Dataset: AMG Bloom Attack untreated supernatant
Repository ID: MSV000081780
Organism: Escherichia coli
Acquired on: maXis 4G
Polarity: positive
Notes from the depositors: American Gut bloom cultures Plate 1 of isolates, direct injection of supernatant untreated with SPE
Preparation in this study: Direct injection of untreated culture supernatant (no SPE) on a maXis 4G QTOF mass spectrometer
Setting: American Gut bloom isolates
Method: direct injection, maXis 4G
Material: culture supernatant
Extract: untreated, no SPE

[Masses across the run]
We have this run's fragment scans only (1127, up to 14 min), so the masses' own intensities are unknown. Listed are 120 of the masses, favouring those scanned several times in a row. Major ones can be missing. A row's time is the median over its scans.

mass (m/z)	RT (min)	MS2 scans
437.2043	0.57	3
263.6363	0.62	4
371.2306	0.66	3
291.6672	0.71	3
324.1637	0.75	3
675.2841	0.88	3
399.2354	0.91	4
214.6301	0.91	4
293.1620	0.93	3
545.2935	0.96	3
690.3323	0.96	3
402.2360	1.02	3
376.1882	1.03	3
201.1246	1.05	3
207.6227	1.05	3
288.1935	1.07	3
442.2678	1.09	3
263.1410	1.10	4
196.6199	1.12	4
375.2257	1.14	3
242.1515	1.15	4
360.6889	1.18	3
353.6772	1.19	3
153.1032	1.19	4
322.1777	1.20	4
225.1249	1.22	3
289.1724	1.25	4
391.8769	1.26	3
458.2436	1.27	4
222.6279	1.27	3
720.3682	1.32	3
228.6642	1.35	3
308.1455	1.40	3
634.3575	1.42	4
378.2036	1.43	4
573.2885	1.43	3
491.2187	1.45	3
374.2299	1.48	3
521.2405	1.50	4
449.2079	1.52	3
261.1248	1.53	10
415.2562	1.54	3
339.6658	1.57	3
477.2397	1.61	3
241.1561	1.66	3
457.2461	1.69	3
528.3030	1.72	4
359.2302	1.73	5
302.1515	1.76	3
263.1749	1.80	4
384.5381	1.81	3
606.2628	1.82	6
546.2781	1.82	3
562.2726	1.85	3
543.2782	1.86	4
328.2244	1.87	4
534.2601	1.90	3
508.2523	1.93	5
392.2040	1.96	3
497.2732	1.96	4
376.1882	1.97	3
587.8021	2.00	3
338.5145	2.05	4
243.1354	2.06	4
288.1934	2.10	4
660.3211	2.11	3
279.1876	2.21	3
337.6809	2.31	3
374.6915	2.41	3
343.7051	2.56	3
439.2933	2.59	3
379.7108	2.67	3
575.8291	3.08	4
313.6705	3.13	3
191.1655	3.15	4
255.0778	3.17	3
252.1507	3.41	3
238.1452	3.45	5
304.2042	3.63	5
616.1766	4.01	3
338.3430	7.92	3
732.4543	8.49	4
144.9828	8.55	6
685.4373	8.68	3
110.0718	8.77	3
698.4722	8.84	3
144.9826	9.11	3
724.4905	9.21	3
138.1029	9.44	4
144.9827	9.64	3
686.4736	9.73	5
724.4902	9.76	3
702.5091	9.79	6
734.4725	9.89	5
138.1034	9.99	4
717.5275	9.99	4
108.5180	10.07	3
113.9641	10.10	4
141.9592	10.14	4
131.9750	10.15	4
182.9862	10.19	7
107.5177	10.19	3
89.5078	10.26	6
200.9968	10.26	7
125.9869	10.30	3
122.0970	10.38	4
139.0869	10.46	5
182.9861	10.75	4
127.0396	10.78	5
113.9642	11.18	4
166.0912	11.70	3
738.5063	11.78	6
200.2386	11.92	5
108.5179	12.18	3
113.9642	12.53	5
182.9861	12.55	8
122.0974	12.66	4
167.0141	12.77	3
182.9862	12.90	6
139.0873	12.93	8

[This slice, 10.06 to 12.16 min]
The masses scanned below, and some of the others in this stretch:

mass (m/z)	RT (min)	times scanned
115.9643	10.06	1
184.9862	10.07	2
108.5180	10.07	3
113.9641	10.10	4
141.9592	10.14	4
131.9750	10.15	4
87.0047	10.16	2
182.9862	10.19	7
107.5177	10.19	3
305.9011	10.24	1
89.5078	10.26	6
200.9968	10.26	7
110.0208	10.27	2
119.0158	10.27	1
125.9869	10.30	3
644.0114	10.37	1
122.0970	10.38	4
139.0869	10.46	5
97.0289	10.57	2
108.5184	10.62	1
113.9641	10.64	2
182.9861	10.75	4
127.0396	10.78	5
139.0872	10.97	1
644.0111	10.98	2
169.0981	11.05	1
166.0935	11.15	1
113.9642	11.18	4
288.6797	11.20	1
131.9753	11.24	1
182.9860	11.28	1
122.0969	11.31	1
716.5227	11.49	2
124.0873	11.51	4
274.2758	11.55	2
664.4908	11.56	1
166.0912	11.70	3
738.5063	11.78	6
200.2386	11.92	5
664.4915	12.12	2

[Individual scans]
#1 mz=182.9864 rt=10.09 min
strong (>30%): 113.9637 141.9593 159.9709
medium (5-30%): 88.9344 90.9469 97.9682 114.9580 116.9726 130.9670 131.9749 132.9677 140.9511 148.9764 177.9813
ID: Likely inorganic or metal-containing ion.

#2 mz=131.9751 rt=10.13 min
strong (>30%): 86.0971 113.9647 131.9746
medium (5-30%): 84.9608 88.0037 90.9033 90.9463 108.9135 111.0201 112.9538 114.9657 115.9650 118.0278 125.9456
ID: Tentative composition C3H2NO3S+.

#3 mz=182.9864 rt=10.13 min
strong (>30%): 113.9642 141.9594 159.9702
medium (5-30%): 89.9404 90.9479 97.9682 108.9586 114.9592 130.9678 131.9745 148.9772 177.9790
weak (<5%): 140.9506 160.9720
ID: Likely inorganic or metal-containing ion.

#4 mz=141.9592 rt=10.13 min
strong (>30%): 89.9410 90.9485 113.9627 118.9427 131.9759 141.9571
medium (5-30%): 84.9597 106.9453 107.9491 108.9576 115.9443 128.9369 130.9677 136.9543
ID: Likely inorganic or metal-containing ion.

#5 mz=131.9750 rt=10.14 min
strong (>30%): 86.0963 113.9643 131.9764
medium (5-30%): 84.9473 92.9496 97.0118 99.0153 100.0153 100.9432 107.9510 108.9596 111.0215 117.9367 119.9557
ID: Likely iron adduct ion: FeC2H6NO2+. This scan alone may not settle the call.

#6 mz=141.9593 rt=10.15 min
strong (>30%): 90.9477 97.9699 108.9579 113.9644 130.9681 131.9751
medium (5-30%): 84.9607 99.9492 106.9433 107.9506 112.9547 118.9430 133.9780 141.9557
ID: Likely inorganic or metal-containing ion.

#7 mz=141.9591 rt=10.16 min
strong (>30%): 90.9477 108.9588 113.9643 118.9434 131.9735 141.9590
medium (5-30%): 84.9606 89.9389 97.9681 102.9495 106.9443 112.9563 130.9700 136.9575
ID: Likely inorganic or metal-containing ion.

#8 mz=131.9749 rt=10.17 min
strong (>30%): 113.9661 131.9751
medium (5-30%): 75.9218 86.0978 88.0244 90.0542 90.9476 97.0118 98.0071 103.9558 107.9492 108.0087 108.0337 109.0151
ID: Likely inorganic or metal-containing ion. This scan alone may not settle the call.

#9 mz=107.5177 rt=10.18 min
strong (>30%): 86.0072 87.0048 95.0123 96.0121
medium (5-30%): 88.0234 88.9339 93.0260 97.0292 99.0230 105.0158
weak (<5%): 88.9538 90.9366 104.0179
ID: No annotation.

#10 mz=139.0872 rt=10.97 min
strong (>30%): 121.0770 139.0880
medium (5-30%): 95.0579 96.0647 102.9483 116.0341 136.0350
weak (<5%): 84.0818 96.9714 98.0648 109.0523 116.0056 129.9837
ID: C7H11N2O+; most likely C7H10N2O as [M+H]+. No structure assigned.
Chance of each structure for C7H10N2O [M+H]+:
3-(2-methyl-1H-imidazol-5-yl)prop-2-en-1-ol, Cc1ncc(C=CCO)[nH]1, p=5%
7-methyl-6,7-dihydro-5H-pyrrolo[1,2-a]imidazol-6-ol, CC1c2nccn2CC1O, p=4%
3-(1H-imidazol-2-yl)but-2-en-1-ol, CC(=CCO)c1ncc[nH]1, p=4%
other, p=87%
Peaks:
m/z 139.0880 C7H11N2O+ precursor
m/z 121.0770 C7H9N2+ loss of H2O
m/z 84.0818 C5H10N+ loss of C2HNO

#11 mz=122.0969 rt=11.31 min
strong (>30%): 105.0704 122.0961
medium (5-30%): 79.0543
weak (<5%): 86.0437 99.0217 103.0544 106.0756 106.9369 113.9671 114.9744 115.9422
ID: The ion is C8H12N+.
Peaks:
m/z 122.0961 C8H12N+ precursor
m/z 105.0704 C8H9+ loss of NH3
m/z 79.0543 C6H7+ loss of C2H5N

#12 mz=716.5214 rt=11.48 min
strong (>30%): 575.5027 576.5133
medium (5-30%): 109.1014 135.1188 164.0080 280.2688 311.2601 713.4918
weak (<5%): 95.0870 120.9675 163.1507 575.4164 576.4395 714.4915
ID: phosphatidylethanolamine; PE 34:2; C39H74NO8P; [M+H]+.
Peaks:
m/z 576.5133 C33H71NO4P+
m/z 575.5027 C37H67O4+
m/z 311.2601 C19H35O3+
m/z 109.1014 C8H13+

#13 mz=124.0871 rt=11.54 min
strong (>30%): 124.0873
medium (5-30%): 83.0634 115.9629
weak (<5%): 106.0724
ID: Tentative composition C6H10N3+.

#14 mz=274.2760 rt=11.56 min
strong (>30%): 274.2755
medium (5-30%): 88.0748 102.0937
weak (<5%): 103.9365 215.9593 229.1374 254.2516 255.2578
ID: Tentative composition C16H36NO2+.

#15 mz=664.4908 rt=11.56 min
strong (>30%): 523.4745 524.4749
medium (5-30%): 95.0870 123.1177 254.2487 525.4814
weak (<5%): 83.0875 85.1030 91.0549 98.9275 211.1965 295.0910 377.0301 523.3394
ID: phosphatidylethanolamine; PE 30:0; C35H70NO8P; [M+H]+. Sum composition; the individual chains are not resolved.
Peaks:
m/z 523.4745 C33H63O4+
m/z 254.2487 C16H32NO+
m/z 123.1177 C9H15+

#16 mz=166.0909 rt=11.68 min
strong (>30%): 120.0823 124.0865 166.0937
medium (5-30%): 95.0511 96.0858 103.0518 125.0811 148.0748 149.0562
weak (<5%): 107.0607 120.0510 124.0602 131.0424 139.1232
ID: No confident match or formula.

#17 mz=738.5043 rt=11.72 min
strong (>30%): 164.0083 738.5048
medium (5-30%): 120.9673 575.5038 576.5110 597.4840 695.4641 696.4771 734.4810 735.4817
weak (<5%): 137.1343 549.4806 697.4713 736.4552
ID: Probably PE 34:2, C39H74NO8P, as [M+Na]+.
Peaks:
m/z 738.5048 C39H74NNaO8P+ precursor
m/z 695.4641 C37H69NaO8P+ loss of C2H5N
m/z 597.4840 C37H66NaO4+
m/z 164.0083 C2H8NNaO4P+

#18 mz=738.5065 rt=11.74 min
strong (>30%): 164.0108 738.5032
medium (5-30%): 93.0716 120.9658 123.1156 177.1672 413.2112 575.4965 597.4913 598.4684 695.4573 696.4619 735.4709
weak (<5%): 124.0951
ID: Probably PE 34:2, C39H74NO8P, as [M+Na]+.
Peaks:
m/z 738.5032 C39H74NNaO8P+ precursor
m/z 696.4619 C36H68NNaO8P+ loss of C3H6
m/z 413.2112 C21H34O6P+

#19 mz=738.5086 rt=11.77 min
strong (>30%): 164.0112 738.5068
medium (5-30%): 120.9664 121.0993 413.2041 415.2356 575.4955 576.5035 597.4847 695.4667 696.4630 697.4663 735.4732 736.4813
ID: Probably PE 34:2, C39H74NO8P, as [M+Na]+.
Peaks:
m/z 738.5068 C39H74NNaO8P+ precursor
m/z 695.4667 C37H69NaO8P+ loss of C2H5N
m/z 597.4847 C37H66NaO4+

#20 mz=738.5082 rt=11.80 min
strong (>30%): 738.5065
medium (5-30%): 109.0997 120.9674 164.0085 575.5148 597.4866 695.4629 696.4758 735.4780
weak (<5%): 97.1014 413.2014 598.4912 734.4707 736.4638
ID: Tentative composition C39H74NNaO8P+. Likely class: Glycerophospholipids.
Peaks:
m/z 738.5065 C39H74NNaO8P+ precursor
m/z 695.4629 C37H69NaO8P+ loss of C2H5N
m/z 598.4912 C33H70NNaO4P+
m/z 575.5148 C34H72O4P+
m/z 164.0085 C2H8NNaO4P+
m/z 97.1014 C7H13+

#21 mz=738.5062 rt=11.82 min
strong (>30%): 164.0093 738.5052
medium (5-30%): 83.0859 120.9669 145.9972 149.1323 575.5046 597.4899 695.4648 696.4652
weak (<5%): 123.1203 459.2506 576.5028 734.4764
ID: C39H74NNaO8P+; most likely C39H74NO8P as [M+Na]+. No structure assigned. Likely class: Glycerophospholipids.
Peaks:
m/z 738.5052 C39H74NNaO8P+ precursor
m/z 695.4648 C37H69NaO8P+ loss of C2H5N
m/z 164.0093 C2H8NNaO4P+
m/z 149.1323 C11H17+
m/z 145.9972 C2H6NNaO3P+
m/z 83.0859 C6H11+

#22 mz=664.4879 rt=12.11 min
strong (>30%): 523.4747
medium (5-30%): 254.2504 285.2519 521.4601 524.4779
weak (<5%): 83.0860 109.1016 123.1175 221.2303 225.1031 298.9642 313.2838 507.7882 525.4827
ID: The ion is C35H71NO8P+. Likely class: Glycerophospholipids.
Peaks:
m/z 523.4747 C33H63O4+
m/z 521.4601 C33H61O4+
m/z 123.1175 C9H15+
m/z 83.0860 C6H11+

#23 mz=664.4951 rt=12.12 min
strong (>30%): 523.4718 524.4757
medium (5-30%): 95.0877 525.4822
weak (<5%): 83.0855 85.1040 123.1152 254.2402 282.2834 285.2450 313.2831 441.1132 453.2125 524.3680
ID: [M+H]+ of PE 30:0, C35H70NO8P (rule-based lipid annotation). Only the total of carbons and double bonds is known.
Peaks:
m/z 523.4718 C33H63O4+

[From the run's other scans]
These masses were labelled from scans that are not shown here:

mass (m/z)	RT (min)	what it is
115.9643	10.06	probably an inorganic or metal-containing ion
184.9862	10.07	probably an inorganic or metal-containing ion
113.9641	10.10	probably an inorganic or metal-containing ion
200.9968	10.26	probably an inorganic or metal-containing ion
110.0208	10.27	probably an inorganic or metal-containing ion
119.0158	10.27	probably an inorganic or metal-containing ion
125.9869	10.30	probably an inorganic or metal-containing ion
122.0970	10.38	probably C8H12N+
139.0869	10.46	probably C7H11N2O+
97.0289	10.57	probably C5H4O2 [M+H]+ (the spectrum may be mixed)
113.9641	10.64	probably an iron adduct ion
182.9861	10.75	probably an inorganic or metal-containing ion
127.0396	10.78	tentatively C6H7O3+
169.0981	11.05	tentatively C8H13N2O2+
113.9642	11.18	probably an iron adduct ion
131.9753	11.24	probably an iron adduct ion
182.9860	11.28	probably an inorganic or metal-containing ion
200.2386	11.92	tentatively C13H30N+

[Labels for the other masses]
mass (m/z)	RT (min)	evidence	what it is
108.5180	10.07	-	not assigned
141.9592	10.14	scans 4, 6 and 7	probably an inorganic or metal-containing ion
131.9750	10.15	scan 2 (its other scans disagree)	tentatively C3H2NO3S+
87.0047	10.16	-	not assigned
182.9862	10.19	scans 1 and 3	probably an inorganic or metal-containing ion
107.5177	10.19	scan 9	not assigned
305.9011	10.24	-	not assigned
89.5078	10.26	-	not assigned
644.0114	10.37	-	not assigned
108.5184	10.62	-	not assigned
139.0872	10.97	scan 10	probably C7H10N2O [M+H]+
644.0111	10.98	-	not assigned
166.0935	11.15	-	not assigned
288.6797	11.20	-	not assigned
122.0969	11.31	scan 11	C8H12N+
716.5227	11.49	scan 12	PE 34:2, C39H74NO8P [M+H]+
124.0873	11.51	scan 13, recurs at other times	tentatively C6H10N3+ (perhaps background, or a peak's tail)
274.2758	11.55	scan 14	tentatively C16H36NO2+
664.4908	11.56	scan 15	PE 30:0, C35H70NO8P [M+H]+
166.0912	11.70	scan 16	not assigned
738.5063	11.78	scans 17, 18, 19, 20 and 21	likely PE 34:2, C39H74NO8P [M+Na]+
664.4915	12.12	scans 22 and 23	PE 30:0, C35H70NO8P [M+H]+